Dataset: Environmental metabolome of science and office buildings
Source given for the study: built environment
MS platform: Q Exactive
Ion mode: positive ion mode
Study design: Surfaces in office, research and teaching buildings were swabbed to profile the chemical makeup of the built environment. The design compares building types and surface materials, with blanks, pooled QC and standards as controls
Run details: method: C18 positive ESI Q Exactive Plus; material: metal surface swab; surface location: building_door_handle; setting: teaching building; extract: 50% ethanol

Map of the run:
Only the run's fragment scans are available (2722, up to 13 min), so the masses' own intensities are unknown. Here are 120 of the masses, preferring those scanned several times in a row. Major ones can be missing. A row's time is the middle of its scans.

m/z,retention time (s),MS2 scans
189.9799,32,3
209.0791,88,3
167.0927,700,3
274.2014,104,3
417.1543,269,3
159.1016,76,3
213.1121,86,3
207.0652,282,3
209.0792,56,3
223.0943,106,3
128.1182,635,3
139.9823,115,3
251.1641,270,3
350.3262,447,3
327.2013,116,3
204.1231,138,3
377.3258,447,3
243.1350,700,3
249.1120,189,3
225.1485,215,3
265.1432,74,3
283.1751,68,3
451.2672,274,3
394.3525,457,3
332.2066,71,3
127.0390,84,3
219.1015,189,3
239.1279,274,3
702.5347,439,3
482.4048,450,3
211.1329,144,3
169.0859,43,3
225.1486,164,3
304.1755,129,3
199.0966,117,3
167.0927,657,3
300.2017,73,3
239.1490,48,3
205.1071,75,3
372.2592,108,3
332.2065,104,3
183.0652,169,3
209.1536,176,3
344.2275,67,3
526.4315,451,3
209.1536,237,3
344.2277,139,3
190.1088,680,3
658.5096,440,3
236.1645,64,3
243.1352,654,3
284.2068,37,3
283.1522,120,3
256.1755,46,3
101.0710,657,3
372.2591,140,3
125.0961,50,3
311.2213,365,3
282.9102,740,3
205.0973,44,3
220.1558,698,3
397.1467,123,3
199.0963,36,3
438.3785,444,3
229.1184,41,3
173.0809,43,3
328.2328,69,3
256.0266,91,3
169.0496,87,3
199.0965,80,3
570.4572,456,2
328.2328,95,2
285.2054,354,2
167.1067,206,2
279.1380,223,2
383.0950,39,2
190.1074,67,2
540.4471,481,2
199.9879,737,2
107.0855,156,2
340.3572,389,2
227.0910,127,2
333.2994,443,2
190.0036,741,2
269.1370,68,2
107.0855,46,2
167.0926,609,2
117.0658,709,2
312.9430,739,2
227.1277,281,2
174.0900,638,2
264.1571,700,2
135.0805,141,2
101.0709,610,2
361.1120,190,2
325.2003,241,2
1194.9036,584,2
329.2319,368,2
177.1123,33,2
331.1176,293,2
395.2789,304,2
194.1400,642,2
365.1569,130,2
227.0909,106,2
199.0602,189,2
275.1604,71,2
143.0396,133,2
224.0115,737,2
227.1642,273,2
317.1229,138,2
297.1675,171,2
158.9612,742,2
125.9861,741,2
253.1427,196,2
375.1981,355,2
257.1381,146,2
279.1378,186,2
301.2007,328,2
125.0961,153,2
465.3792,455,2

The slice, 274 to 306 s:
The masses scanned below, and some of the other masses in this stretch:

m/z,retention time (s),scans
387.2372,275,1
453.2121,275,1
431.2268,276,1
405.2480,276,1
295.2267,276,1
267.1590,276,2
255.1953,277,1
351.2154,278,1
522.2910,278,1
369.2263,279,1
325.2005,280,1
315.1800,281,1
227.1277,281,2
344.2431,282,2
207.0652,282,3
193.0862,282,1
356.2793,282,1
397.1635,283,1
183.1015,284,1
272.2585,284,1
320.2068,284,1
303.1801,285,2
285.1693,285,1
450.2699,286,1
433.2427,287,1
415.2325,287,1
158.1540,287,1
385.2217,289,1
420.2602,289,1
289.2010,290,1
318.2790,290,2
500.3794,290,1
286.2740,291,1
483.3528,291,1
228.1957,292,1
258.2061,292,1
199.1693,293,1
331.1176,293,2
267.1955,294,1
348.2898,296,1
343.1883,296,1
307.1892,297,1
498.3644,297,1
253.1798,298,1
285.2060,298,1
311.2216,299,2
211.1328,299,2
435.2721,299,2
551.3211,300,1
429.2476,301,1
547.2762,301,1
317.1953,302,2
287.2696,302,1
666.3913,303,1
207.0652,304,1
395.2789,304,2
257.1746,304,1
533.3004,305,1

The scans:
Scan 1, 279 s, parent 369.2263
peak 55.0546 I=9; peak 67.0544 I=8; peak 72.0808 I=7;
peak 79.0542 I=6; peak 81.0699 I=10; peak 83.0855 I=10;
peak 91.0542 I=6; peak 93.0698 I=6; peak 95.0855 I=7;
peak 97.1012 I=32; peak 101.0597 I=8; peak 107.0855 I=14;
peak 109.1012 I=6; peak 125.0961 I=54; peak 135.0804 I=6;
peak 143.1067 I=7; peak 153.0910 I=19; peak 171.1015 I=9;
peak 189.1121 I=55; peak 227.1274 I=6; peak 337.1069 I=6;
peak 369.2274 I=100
The ion is C20H33O6+. Estimated probability 1.00.
Assigned peaks:
  m/z 369.2274 precursor
  m/z 227.1274 C12H19O4+ (C8H14O2 lost)
  m/z 189.1121 C9H17O4+ (C11H16O2 lost)
  m/z 171.1015 C9H15O3+ (C11H18O3 lost)
  m/z 153.0910 C9H13O2+
  m/z 143.1067 C8H15O2+
  m/z 135.0804 C9H11O+
  m/z 125.0961 C8H13O+
  m/z 109.1012 C8H13+
  m/z 107.0855 C8H11+
  m/z 101.0597 C5H9O2+
  m/z 97.1012 C7H13+
  m/z 95.0855 C7H11+
  m/z 93.0698 C7H9+
  m/z 91.0542 C7H7+
  m/z 83.0855 C6H11+
  m/z 81.0699 C6H9+
  m/z 79.0542 C6H7+
  m/z 67.0544 C5H7+
  m/z 55.0546 C4H7+

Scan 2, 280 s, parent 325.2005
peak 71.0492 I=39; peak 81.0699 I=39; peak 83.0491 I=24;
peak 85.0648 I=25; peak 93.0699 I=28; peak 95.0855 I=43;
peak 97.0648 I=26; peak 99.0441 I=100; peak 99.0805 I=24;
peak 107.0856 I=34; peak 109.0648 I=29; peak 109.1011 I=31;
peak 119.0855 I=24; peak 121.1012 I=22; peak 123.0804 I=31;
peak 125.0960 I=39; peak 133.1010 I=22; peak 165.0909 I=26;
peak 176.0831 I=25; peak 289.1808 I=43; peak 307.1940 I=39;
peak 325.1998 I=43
The ion is C18H29O5+. Estimated probability 1.00.
Assigned peaks:
  m/z 325.1998 precursor
  m/z 289.1808 C18H25O3+ (2 H2O lost)
  m/z 176.0831 C11H12O2+•
  m/z 165.0909 C10H13O2+ (C8H16O3 lost)
  m/z 133.1010 C10H13+ (C8H16O5 lost)
  m/z 125.0960 C8H13O+
  m/z 123.0804 C8H11O+
  m/z 121.1012 C9H13+
  m/z 119.0855 C9H11+
  m/z 109.1011 C8H13+
  m/z 109.0648 C7H9O+
  m/z 107.0856 C8H11+
  m/z 99.0805 C6H11O+
  m/z 99.0441 C5H7O2+
  m/z 97.0648 C6H9O+
  m/z 95.0855 C7H11+
  m/z 93.0699 C7H9+
  m/z 85.0648 C5H9O+
  m/z 83.0491 C5H7O+
  m/z 81.0699 C6H9+
  m/z 71.0492 C4H7O+

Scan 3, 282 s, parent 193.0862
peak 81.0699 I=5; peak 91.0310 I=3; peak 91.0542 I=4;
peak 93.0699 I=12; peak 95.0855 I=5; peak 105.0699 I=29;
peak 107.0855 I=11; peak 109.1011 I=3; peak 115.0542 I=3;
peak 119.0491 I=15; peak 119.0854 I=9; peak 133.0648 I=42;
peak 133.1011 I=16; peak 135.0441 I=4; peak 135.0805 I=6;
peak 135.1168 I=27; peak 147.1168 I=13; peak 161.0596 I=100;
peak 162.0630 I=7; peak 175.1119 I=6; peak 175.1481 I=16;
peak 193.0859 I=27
The ion is C11H13O3+. Estimated probability 1.00.
Assigned peaks:
  m/z 193.0859 precursor
  m/z 161.0596 C10H9O2+ (CH4O lost)
  m/z 135.0805 C9H11O+ (C2H2O2 lost)
  m/z 133.0648 C9H9O+ (C2H4O2 lost)
  m/z 119.0854 C9H11+ (C2H2O3 lost)
  m/z 119.0491 C8H7O+ (C3H6O2 lost)
  m/z 107.0855 C8H11+ (C3H2O3 lost)
  m/z 105.0699 C8H9+ (C3H4O3 lost)
  m/z 95.0855 C7H11+ (C4H2O3 lost)
  m/z 93.0699 C7H9+ (C4H4O3 lost)
  m/z 91.0542 C7H7+ (C4H6O3 lost)
  m/z 81.0699 C6H9+ (C5H4O3 lost)

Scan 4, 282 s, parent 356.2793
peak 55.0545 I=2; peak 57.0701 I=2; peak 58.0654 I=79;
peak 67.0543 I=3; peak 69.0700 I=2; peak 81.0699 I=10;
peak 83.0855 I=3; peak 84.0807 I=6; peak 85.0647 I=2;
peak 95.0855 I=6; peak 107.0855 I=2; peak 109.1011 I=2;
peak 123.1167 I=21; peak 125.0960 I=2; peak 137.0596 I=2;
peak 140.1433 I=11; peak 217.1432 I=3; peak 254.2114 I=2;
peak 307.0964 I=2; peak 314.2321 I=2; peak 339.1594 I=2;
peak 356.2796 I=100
The ion is C20H38NO4+. Estimated probability 0.97. Class: Fatty Acyls.
Assigned peaks:
  m/z 356.2796 precursor
  m/z 140.1433 C9H18N+
  m/z 123.1167 C9H15+
  m/z 95.0855 C7H11+
  m/z 84.0807 C5H10N+
  m/z 81.0699 C6H9+
  m/z 58.0654 C3H8N+

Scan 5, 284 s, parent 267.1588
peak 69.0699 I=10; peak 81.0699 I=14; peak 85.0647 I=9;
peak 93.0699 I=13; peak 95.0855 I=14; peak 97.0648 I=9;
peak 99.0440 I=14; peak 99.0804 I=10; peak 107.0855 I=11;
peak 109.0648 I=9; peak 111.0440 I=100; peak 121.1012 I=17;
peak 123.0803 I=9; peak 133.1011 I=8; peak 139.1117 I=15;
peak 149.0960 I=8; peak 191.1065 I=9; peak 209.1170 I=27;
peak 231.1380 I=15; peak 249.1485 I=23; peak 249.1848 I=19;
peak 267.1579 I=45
The ion is C15H23O4+. Estimated probability 1.00.
Assigned peaks:
  m/z 267.1579 precursor
  m/z 249.1485 C15H21O3+ (H2O lost)
  m/z 231.1380 C15H19O2+ (2 H2O lost)
  m/z 209.1170 C12H17O3+ (C3H6O lost)
  m/z 191.1065 C12H15O2+ (C3H8O2 lost)
  m/z 149.0960 C10H13O+ (C5H10O3 lost)
  m/z 139.1117 C9H15O+ (C6H8O3 lost)
  m/z 133.1011 C10H13+ (C5H10O4 lost)
  m/z 123.0803 C8H11O+ (C7H12O3 lost)
  m/z 121.1012 C9H13+ (C6H10O4 lost)
  m/z 111.0440 C6H7O2+ (C9H16O2 lost)
  m/z 109.0648 C7H9O+ (C8H14O3 lost)
  m/z 107.0855 C8H11+ (C7H12O4 lost)
  m/z 99.0804 C6H11O+ (C9H12O3 lost)
  m/z 99.0440 C5H7O2+ (C10H16O2 lost)
  m/z 97.0648 C6H9O+ (C9H14O3 lost)
  m/z 95.0855 C7H11+ (C8H12O4 lost)
  m/z 93.0699 C7H9+ (C8H14O4 lost)
  m/z 85.0647 C5H9O+ (C10H14O3 lost)
  m/z 81.0699 C6H9+ (C9H14O4 lost)
  m/z 69.0699 C5H9+ (C10H14O4 lost)

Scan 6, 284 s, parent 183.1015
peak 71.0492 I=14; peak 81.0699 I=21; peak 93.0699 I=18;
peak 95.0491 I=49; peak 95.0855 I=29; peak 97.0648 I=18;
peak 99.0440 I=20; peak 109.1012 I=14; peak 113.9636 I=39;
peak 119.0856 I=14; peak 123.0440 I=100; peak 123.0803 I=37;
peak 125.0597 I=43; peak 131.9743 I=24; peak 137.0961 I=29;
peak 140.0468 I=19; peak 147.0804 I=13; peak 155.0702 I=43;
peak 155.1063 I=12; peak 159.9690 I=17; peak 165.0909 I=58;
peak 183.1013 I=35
The ion is C10H15O3+. Estimated probability 1.00.
Assigned peaks:
  m/z 183.1013 precursor
  m/z 165.0909 C10H13O2+ (H2O lost)
  m/z 155.1063 C9H15O2+ (CO lost)
  m/z 155.0702 C8H11O3+ (C2H4 lost)
  m/z 147.0804 C10H11O+ (2 H2O lost)
  m/z 140.0468 C7H8O3+•
  m/z 137.0961 C9H13O+ (CH2O2 lost)
  m/z 125.0597 C7H9O2+ (C3H6O lost)
  m/z 123.0803 C8H11O+ (C2H4O2 lost)
  m/z 123.0440 C7H7O2+ (C3H8O lost)
  m/z 119.0856 C9H11+ (CH2O2 + H2O lost)
  m/z 109.1012 C8H13+ (C2H2O3 lost)
  m/z 99.0440 C5H7O2+ (C5H8O lost)
  m/z 97.0648 C6H9O+ (C4H6O2 lost)
  m/z 95.0855 C7H11+ (C3H4O3 lost)
  m/z 95.0491 C6H7O+ (C4H8O2 lost)
  m/z 93.0699 C7H9+ (C3H6O3 lost)
  m/z 81.0699 C6H9+ (C4H6O3 lost)
  m/z 71.0492 C4H7O+ (C6H8O2 lost)

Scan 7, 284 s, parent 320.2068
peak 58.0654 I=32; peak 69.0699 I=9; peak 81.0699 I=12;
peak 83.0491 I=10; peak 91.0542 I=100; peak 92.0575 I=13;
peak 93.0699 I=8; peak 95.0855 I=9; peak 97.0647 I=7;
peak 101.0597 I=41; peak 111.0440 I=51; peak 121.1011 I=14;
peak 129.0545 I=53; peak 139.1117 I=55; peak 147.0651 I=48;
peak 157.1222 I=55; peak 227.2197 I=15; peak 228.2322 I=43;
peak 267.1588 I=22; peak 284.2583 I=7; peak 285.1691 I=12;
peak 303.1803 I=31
The ion is C15H30NO6+. Estimated probability 1.00.
Assigned peaks:
  m/z 303.1803 C15H27O6+ (NH3 lost)
  m/z 285.1691 C15H25O5+ (H2O + NH3 lost)
  m/z 267.1588 C15H23O4+ (2 H2O + NH3 lost)
  m/z 157.1222 C9H17O2+ (C6H13NO4 lost)
  m/z 147.0651 C6H11O4+ (C9H19NO2 lost)
  m/z 139.1117 C9H15O+ (C6H15NO5 lost)
  m/z 129.0545 C6H9O3+ (C9H21NO3 lost)
  m/z 121.1011 C9H13+
  m/z 111.0440 C6H7O2+
  m/z 101.0597 C5H9O2+
  m/z 97.0647 C6H9O+
  m/z 95.0855 C7H11+
  m/z 93.0699 C7H9+
  m/z 91.0542 C7H7+
  m/z 83.0491 C5H7O+
  m/z 81.0699 C6H9+
  m/z 69.0699 C5H9+

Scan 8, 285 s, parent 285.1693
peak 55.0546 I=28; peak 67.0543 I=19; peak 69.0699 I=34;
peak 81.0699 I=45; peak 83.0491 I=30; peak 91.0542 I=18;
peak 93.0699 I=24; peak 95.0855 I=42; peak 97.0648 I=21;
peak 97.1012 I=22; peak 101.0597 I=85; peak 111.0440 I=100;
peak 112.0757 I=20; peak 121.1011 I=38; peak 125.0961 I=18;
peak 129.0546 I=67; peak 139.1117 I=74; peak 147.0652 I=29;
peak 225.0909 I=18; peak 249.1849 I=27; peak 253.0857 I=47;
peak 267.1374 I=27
The ion is C15H25O5+. Estimated probability 0.99.
Assigned peaks:
  m/z 147.0652 C6H11O4+ (C9H14O lost)
  m/z 139.1117 C9H15O+ (C6H10O4 lost)
  m/z 129.0546 C6H9O3+ (C9H16O2 lost)
  m/z 125.0961 C8H13O+ (C7H12O4 lost)
  m/z 121.1011 C9H13+ (C6H12O5 lost)
  m/z 111.0440 C6H7O2+ (C9H18O3 lost)
  m/z 101.0597 C5H9O2+ (C10H16O3 lost)
  m/z 97.1012 C7H13+ (C8H12O5 lost)
  m/z 97.0648 C6H9O+ (C9H16O4 lost)
  m/z 95.0855 C7H11+ (C8H14O5 lost)
  m/z 93.0699 C7H9+ (C8H16O5 lost)
  m/z 91.0542 C7H7+ (C8H18O5 lost)
  m/z 83.0491 C5H7O+
  m/z 81.0699 C6H9+
  m/z 69.0699 C5H9+
  m/z 67.0543 C5H7+
  m/z 55.0546 C4H7+

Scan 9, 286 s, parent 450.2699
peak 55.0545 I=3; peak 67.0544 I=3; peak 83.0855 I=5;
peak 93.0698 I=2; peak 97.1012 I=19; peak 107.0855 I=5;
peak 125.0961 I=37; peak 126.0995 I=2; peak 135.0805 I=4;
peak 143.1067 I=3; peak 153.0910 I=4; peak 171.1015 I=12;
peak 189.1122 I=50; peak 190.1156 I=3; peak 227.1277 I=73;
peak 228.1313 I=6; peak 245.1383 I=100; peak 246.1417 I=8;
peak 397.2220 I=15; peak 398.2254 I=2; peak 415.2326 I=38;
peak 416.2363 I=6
Ion formula probably C21H40NO9+.
Assigned peaks:
  m/z 415.2326 C21H35O8+ (H2O + NH3 lost)
  m/z 397.2220 C21H33O7+ (2 H2O + NH3 lost)
  m/z 245.1383 C12H21O5+
  m/z 227.1277 C12H19O4+
  m/z 189.1122 C9H17O4+
  m/z 171.1015 C9H15O3+
  m/z 153.0910 C9H13O2+
  m/z 125.0961 C8H13O+
  m/z 107.0855 C8H11+
  m/z 97.1012 C7H13+
  m/z 83.0855 C6H11+

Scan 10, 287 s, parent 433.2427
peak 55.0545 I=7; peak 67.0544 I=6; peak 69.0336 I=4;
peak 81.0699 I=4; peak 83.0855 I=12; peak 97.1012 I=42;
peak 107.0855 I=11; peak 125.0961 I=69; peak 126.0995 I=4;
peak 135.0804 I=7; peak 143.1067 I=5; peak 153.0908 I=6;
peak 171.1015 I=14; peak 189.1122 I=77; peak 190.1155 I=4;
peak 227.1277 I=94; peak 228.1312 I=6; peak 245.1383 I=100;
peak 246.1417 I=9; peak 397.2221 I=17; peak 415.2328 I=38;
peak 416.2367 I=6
Ion formula probably C21H37O9+.
Assigned peaks:
  m/z 415.2328 C21H35O8+ (H2O lost)
  m/z 397.2221 C21H33O7+ (2 H2O lost)
  m/z 245.1383 C12H21O5+ (C9H16O4 lost)
  m/z 227.1277 C12H19O4+
  m/z 189.1122 C9H17O4+
  m/z 171.1015 C9H15O3+
  m/z 153.0908 C9H13O2+
  m/z 143.1067 C8H15O2+
  m/z 135.0804 C9H11O+
  m/z 125.0961 C8H13O+
  m/z 107.0855 C8H11+
  m/z 97.1012 C7H13+
  m/z 83.0855 C6H11+
  m/z 81.0699 C6H9+
  m/z 69.0336 C4H5O+
  m/z 67.0544 C5H7+
  m/z 55.0545 C4H7+

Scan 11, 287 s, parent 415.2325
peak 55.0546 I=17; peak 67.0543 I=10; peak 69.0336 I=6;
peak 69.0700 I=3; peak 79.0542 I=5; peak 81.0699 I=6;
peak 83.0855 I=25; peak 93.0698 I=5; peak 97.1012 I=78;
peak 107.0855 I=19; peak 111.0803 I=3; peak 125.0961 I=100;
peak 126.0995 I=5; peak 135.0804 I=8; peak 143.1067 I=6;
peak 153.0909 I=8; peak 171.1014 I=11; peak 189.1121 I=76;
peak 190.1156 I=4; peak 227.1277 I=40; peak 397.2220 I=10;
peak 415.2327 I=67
The ion is C21H35O8+. Estimated probability 0.94.
Assigned peaks:
  m/z 415.2327 precursor
  m/z 397.2220 C21H33O7+ (H2O lost)
  m/z 227.1277 C12H19O4+ (C9H16O4 lost)
  m/z 189.1121 C9H17O4+
  m/z 171.1014 C9H15O3+
  m/z 153.0909 C9H13O2+
  m/z 143.1067 C8H15O2+
  m/z 135.0804 C9H11O+
  m/z 125.0961 C8H13O+
  m/z 107.0855 C8H11+
  m/z 97.1012 C7H13+
  m/z 93.0698 C7H9+
  m/z 83.0855 C6H11+
  m/z 81.0699 C6H9+
  m/z 79.0542 C6H7+
  m/z 69.0336 C4H5O+
  m/z 67.0543 C5H7+
  m/z 55.0546 C4H7+

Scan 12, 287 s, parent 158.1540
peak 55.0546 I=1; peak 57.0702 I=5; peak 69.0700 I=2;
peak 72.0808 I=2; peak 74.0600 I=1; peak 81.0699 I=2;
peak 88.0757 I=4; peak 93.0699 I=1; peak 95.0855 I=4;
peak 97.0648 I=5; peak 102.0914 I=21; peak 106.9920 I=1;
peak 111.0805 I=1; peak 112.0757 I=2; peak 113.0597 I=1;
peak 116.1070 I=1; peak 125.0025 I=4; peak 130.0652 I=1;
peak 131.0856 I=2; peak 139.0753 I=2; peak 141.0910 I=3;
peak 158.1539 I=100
Likely formula C9H19NO ([M+H]+, ion C9H20NO+). Estimated probability 0.90.
Assigned peaks:
  m/z 158.1539 precursor
  m/z 116.1070 C6H14NO+ (C3H6 lost)
  m/z 102.0914 C5H12NO+ (C4H8 lost)
  m/z 95.0855 C7H11+
  m/z 88.0757 C4H10NO+ (C5H10 lost)
  m/z 81.0699 C6H9+
  m/z 74.0600 C3H8NO+ (C6H12 lost)
  m/z 72.0808 C4H10N+ (C5H10O lost)
  m/z 69.0700 C5H9+ (C4H11NO lost)
  m/z 57.0702 C4H9+ (C5H11NO lost)
  m/z 55.0546 C4H7+ (C5H13NO lost)

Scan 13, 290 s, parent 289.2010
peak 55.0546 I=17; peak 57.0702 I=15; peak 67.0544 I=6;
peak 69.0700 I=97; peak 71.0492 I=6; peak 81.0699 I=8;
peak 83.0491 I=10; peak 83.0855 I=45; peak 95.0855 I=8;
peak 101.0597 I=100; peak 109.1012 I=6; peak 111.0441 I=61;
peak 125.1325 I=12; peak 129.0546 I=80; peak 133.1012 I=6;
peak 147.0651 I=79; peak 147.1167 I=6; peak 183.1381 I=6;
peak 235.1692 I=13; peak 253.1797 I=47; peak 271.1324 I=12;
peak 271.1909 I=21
Likely formula C15H28O5 ([M+H]+, ion C15H29O5+). Estimated probability 0.99.
Possible structures for C15H28O5 [M+H]+ (probability):
  6-(9-hydroxynonoxy)-6-oxohexanoic acid, O=C(O)CCCCC(=O)OCCCCCCCCCO 0.25
  other 0.75
Assigned peaks:
  m/z 271.1909 C15H27O4+ (H2O lost)
  m/z 253.1797 C15H25O3+ (2 H2O lost)
  m/z 235.1692 C15H23O2+ (3 H2O lost)
  m/z 183.1381 C11H19O2+ (C4H10O3 lost)
  m/z 147.1167 C11H15+
  m/z 147.0651 C6H11O4+ (C9H18O lost)
  m/z 133.1012 C10H13+
  m/z 129.0546 C6H9O3+ (C9H20O2 lost)
  m/z 125.1325 C9H17+ (C6H12O5 lost)
  m/z 111.0441 C6H7O2+
  m/z 109.1012 C8H13+ (C7H16O5 lost)
  m/z 101.0597 C5H9O2+ (C10H20O3 lost)
  m/z 95.0855 C7H11+ (C8H18O5 lost)
  m/z 83.0855 C6H11+
  m/z 83.0491 C5H7O+
  m/z 81.0699 C6H9+
  m/z 71.0492 C4H7O+
  m/z 69.0700 C5H9+
  m/z 67.0544 C5H7+
  m/z 57.0702 C4H9+
  m/z 55.0546 C4H7+

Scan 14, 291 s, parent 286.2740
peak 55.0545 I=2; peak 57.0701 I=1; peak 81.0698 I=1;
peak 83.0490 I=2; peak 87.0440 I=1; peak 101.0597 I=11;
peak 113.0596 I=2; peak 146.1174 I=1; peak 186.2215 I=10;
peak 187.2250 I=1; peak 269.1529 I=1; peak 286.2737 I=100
Likely formula C17H36NO2 ([M]+, ion C17H36NO2+). Estimated probability 0.87. Class: Fatty Acyls.
Possible structures for C17H36NO2 [M]+ (probability):
  CCCCCCCCCC[N+](C)(C)CCCCC(=O)O (in silico) 0.19
  other 0.81
Assigned peaks:
  m/z 286.2737 precursor
  m/z 186.2215 C12H28N+ (C5H8O2 lost)
  m/z 146.1174 C7H16NO2+ (C10H20 lost)
  m/z 113.0596 C6H9O2+
  m/z 101.0597 C5H9O2+ (C12H27N lost)
  m/z 87.0440 C4H7O2+ (C13H29N lost)
  m/z 83.0490 C5H7O+
  m/z 81.0698 C6H9+
  m/z 57.0701 C4H9+
  m/z 55.0545 C4H7+

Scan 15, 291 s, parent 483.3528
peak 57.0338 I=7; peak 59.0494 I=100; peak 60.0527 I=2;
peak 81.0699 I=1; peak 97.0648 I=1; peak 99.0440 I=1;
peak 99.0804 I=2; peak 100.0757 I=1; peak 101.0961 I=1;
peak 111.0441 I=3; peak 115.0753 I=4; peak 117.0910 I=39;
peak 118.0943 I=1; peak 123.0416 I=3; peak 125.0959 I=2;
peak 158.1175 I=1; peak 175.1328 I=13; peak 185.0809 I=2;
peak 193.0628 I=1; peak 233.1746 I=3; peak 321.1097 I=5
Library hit: PPG (8); C24H50O9; [M+H]+; CC(O)COC(C)COC(C)COC(C)COC(C)COC(C)COC(C)COC(C)CO.
Assigned peaks:
  m/z 233.1746 C12H25O4+
  m/z 175.1328 C9H19O3+
  m/z 117.0910 C6H13O2+
  m/z 115.0753 C6H11O2+
  m/z 101.0961 C6H13O+
  m/z 99.0804 C6H11O+
  m/z 59.0494 C3H7O+
  m/z 57.0338 C3H5O+

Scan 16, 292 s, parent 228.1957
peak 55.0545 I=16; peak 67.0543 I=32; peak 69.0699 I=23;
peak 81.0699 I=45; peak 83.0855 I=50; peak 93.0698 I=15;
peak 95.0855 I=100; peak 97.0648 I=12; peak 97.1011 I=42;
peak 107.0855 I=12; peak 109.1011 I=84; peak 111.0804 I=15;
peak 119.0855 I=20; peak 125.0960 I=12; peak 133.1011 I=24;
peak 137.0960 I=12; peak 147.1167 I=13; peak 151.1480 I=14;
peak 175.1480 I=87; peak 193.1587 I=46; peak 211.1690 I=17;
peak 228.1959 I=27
The ion is C13H26NO2+. Estimated probability 1.00.
Assigned peaks:
  m/z 228.1959 precursor
  m/z 211.1690 C13H23O2+ (NH3 lost)
  m/z 193.1587 C13H21O+ (H2O + NH3 lost)
  m/z 175.1480 C13H19+ (2 H2O + NH3 lost)
  m/z 151.1480 C11H19+ (C2H7NO2 lost)
  m/z 147.1167 C11H15+
  m/z 133.1011 C10H13+
  m/z 125.0960 C8H13O+ (C5H13NO lost)
  m/z 119.0855 C9H11+
  m/z 111.0804 C7H11O+ (C6H15NO lost)
  m/z 109.1011 C8H13+ (C5H13NO2 lost)
  m/z 107.0855 C8H11+
  m/z 97.1011 C7H13+ (C6H13NO2 lost)
  m/z 97.0648 C6H9O+ (C7H17NO lost)
  m/z 95.0855 C7H11+ (C6H15NO2 lost)
  m/z 93.0698 C7H9+
  m/z 83.0855 C6H11+ (C7H15NO2 lost)
  m/z 81.0699 C6H9+ (C7H17NO2 lost)
  m/z 69.0699 C5H9+ (C8H17NO2 lost)
  m/z 67.0543 C5H7+ (C8H19NO2 lost)
  m/z 55.0545 C4H7+ (C9H19NO2 lost)

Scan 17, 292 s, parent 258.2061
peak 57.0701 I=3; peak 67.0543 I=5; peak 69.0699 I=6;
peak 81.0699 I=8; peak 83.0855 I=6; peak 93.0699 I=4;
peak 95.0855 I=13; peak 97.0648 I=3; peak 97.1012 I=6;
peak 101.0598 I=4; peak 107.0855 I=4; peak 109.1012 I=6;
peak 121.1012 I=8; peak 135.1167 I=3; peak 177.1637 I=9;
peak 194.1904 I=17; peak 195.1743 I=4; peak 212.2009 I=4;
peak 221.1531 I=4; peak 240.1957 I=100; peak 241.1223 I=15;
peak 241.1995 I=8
Likely formula C14H27NO3 ([M+H]+, ion C14H28NO3+). Estimated probability 0.96. Class: Fatty Acyls.
Possible structures for C14H27NO3 [M+H]+ (probability):
  14-amino-14-oxotetradecanoic acid, NC(=O)CCCCCCCCCCCCC(=O)O (in silico) 0.12
  14-amino-7-oxotetradecanoic acid, NCCCCCCCC(=O)CCCCCC(=O)O 0.06
  other 0.82
Assigned peaks:
  m/z 240.1957 C14H26NO2+ (H2O lost)
  m/z 212.2009 C13H26NO+ (CH2O2 lost)
  m/z 195.1743 C13H23O+ (CH5NO2 lost)
  m/z 194.1904 C13H24N+ (CH2O2 + H2O lost)
  m/z 177.1637 C13H21+
  m/z 121.1012 C9H13+
  m/z 109.1012 C8H13+ (C6H15NO3 lost)
  m/z 107.0855 C8H11+
  m/z 101.0598 C5H9O2+ (C9H19NO lost)
  m/z 97.1012 C7H13+ (C7H15NO3 lost)
  m/z 95.0855 C7H11+ (C7H17NO3 lost)
  m/z 83.0855 C6H11+ (C8H17NO3 lost)
  m/z 81.0699 C6H9+ (C8H19NO3 lost)
  m/z 69.0699 C5H9+ (C9H19NO3 lost)
  m/z 67.0543 C5H7+ (C9H21NO3 lost)

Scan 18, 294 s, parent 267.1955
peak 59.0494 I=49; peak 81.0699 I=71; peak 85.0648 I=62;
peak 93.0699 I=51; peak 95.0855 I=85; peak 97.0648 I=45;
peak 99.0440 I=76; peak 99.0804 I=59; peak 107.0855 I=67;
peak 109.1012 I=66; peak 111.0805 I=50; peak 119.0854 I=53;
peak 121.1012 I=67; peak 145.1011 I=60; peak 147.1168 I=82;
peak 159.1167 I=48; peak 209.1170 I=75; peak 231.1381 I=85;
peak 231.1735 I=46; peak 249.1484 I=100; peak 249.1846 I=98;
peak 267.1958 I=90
The ion is C16H27O3+. Estimated probability 1.00.
Assigned peaks:
  m/z 267.1958 precursor
  m/z 249.1846 C16H25O2+ (H2O lost)
  m/z 231.1735 C16H23O+ (2 H2O lost)
  m/z 209.1170 C12H17O3+ (C4H10 lost)
  m/z 147.1168 C11H15+ (C5H12O3 lost)
  m/z 145.1011 C11H13+
  m/z 121.1012 C9H13+ (C7H14O3 lost)
  m/z 119.0854 C9H11+ (C7H16O3 lost)
  m/z 111.0805 C7H11O+ (C9H16O2 lost)
  m/z 109.1012 C8H13+ (C8H14O3 lost)
  m/z 107.0855 C8H11+ (C8H16O3 lost)
  m/z 99.0804 C6H11O+ (C10H16O2 lost)
  m/z 99.0440 C5H7O2+ (C11H20O lost)
  m/z 97.0648 C6H9O+ (C10H18O2 lost)
  m/z 95.0855 C7H11+ (C9H16O3 lost)
  m/z 93.0699 C7H9+ (C9H18O3 lost)
  m/z 85.0648 C5H9O+ (C11H18O2 lost)
  m/z 81.0699 C6H9+ (C10H18O3 lost)
  m/z 59.0494 C3H7O+

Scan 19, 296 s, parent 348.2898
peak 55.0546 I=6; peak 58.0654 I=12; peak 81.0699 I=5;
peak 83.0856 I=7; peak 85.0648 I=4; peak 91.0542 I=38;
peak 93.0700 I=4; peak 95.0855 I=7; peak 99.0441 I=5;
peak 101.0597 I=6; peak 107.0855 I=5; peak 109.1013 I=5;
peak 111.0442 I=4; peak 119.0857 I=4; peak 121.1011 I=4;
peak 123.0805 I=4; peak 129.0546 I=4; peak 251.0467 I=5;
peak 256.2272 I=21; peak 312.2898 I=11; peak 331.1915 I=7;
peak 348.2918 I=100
Formula candidates: C22H38NO2+, score 0.81. The first would be C22H37NO2 as [M+H]+. Under C22H38NO2+: fragment formulas: 256.2272 C15H30NO2+, 123.0805 C8H11O+, 121.1011 C9H13+, 119.0857 C9H11+, 111.0442 C6H7O2+, 109.1013 C8H13+, 107.0855 C8H11+, 101.0597 C5H9O2+, 99.0441 C5H7O2+, 95.0855 C7H11+, 93.0700 C7H9+, 91.0542 C7H7+, 85.0648 C5H9O+, 83.0856 C6H11+, 81.0699 C6H9+, 58.0654 C3H8N+, 55.0546 C4H7+.

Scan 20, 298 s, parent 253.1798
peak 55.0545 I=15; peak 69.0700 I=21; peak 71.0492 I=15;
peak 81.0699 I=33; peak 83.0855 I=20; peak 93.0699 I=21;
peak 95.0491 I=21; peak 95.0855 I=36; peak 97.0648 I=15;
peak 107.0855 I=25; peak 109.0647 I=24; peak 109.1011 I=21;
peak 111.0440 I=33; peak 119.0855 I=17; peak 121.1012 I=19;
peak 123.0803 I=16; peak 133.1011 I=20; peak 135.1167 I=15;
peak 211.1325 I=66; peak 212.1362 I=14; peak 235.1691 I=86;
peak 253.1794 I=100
The ion is C15H25O3+. Estimated probability 1.00.
Assigned peaks:
  m/z 253.1794 precursor
  m/z 235.1691 C15H23O2+ (H2O lost)
  m/z 211.1325 C12H19O3+ (C3H6 lost)
  m/z 135.1167 C10H15+ (C5H10O3 lost)
  m/z 133.1011 C10H13+ (C5H12O3 lost)
  m/z 123.0803 C8H11O+ (C7H14O2 lost)
  m/z 121.1012 C9H13+ (C6H12O3 lost)
  m/z 119.0855 C9H11+ (C6H14O3 lost)
  m/z 111.0440 C6H7O2+ (C9H18O lost)
  m/z 109.1011 C8H13+ (C7H12O3 lost)
  m/z 109.0647 C7H9O+ (C8H16O2 lost)
  m/z 107.0855 C8H11+ (C7H14O3 lost)
  m/z 97.0648 C6H9O+ (C9H16O2 lost)
  m/z 95.0855 C7H11+ (C8H14O3 lost)
  m/z 95.0491 C6H7O+ (C9H18O2 lost)
  m/z 93.0699 C7H9+ (C8H16O3 lost)
  m/z 83.0855 C6H11+ (C9H14O3 lost)
  m/z 81.0699 C6H9+ (C9H16O3 lost)
  m/z 71.0492 C4H7O+ (C11H18O2 lost)
  m/z 69.0700 C5H9+ (C10H16O3 lost)
  m/z 55.0545 C4H7+ (C11H18O3 lost)

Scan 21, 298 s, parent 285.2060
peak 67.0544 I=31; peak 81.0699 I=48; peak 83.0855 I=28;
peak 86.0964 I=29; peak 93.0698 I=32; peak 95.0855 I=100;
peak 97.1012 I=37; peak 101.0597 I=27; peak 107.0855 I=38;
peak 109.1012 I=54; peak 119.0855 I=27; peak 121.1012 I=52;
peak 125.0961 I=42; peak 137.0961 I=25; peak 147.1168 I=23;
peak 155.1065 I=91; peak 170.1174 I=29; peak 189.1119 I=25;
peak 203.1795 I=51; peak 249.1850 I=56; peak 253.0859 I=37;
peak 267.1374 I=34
Formula C16H28O4 ([M+H]+), rings plus double bonds: 3. No structure assigned.
Assigned peaks:
  m/z 249.1850 C16H25O2+ (2 H2O lost)
  m/z 203.1795 C15H23+
  m/z 189.1119 C9H17O4+ (C7H12 lost)
  m/z 155.1065 C9H15O2+ (C7H14O2 lost)
  m/z 147.1168 C11H15+
  m/z 137.0961 C9H13O+ (C7H16O3 lost)
  m/z 125.0961 C8H13O+ (C8H16O3 lost)
  m/z 121.1012 C9H13+ (C7H16O4 lost)
  m/z 119.0855 C9H11+
  m/z 109.1012 C8H13+ (C8H16O4 lost)
  m/z 107.0855 C8H11+ (C8H18O4 lost)
  m/z 101.0597 C5H9O2+ (C11H20O2 lost)
  m/z 97.1012 C7H13+ (C9H16O4 lost)
  m/z 95.0855 C7H11+ (C9H18O4 lost)
  m/z 93.0698 C7H9+ (C9H20O4 lost)
  m/z 83.0855 C6H11+
  m/z 81.0699 C6H9+
  m/z 67.0544 C5H7+

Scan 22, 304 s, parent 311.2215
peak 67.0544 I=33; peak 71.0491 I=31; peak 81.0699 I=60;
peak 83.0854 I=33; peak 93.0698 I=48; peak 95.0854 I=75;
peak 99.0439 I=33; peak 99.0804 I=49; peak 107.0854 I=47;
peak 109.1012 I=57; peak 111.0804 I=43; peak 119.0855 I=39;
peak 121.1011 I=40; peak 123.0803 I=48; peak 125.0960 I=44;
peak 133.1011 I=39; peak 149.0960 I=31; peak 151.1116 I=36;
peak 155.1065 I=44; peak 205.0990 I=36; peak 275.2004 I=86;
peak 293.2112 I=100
The ion is C18H31O4+. Estimated probability 1.00.
Assigned peaks:
  m/z 293.2112 C18H29O3+ (H2O lost)
  m/z 275.2004 C18H27O2+ (2 H2O lost)
  m/z 155.1065 C9H15O2+ (C9H16O2 lost)
  m/z 151.1116 C10H15O+ (C8H16O3 lost)
  m/z 149.0960 C10H13O+ (C8H18O3 lost)
  m/z 133.1011 C10H13+ (C8H18O4 lost)
  m/z 125.0960 C8H13O+ (C10H18O3 lost)
  m/z 123.0803 C8H11O+ (C10H20O3 lost)
  m/z 121.1011 C9H13+ (C9H18O4 lost)
  m/z 119.0855 C9H11+ (C9H20O4 lost)
  m/z 111.0804 C7H11O+
  m/z 109.1012 C8H13+
  m/z 107.0854 C8H11+
  m/z 99.0804 C6H11O+
  m/z 99.0439 C5H7O2+
  m/z 95.0854 C7H11+
  m/z 93.0698 C7H9+
  m/z 83.0854 C6H11+
  m/z 81.0699 C6H9+
  m/z 71.0491 C4H7O+
  m/z 67.0544 C5H7+

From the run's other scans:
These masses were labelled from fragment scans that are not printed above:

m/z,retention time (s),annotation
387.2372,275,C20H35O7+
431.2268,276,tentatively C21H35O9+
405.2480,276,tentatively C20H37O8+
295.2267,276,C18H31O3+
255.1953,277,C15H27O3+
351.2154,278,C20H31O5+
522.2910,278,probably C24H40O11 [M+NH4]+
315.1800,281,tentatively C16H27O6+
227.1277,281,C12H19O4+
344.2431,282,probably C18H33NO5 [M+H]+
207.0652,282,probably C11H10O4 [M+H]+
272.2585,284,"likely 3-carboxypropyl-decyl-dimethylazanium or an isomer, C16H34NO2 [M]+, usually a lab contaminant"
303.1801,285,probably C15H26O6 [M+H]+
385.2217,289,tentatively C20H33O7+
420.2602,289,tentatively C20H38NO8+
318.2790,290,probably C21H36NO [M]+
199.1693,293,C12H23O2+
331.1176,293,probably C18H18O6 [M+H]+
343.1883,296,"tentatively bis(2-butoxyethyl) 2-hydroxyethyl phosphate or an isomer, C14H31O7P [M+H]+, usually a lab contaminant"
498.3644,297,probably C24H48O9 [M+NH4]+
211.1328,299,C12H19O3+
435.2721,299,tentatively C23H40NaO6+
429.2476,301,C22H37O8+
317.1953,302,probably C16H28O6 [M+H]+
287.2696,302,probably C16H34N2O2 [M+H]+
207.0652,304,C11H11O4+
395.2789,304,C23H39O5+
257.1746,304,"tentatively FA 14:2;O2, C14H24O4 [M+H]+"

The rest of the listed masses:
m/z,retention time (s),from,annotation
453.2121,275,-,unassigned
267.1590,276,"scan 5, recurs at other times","C15H23O4+ (perhaps background, or a peak's tail)"
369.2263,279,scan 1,C20H33O6+
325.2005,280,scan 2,C18H29O5+
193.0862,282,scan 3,C11H13O3+
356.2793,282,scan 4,C20H38NO4+
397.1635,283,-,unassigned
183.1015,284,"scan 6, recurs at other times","C10H15O3+ (perhaps background, or a peak's tail)"
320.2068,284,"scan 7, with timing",probably [M+NH4]+ of the molecule that gives 303.1801 (C15H26O6)
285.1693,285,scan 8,C15H25O5+
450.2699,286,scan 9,tentatively C21H40NO9+
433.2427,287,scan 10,tentatively C21H37O9+
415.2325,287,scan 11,C21H35O8+
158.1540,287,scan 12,probably C9H19NO [M+H]+
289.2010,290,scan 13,probably C15H28O5 [M+H]+
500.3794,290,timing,"probably [M+NH4]+ of the molecule that gives 483.3528 (putatively PPG (8)), usually a lab contaminant"
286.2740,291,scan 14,probably C17H36NO2 [M]+
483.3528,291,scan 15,"putatively PPG (8), C24H50O9 [M+H]+, usually a lab contaminant"
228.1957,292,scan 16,C13H26NO2+
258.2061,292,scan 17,probably C14H27NO3 [M+H]+
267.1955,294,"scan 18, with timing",probably [M+H-H2O]+ of the molecule that gives 285.2060 (C16H28O4)
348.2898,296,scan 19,unassigned
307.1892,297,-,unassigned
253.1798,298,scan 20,C15H25O3+
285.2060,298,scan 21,probably C16H28O4 [M+H]+
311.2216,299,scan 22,C18H31O4+
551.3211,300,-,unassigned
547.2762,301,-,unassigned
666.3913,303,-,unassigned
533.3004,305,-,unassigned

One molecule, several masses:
- At 285 s, 2 masses probably come from one molecule, C15H26O6: 303.1801 [M+H]+ and 320.2068 [M+NH4]+.
- At 291 s, 2 masses probably come from one molecule, putatively PPG (8) (C24H50O9), usually a lab contaminant: 483.3528 [M+H]+ and 500.3794 [M+NH4]+.
- At 298 s, 2 masses probably come from one molecule, C16H28O4: 285.2060 [M+H]+ and 267.1955 [M+H-H2O]+.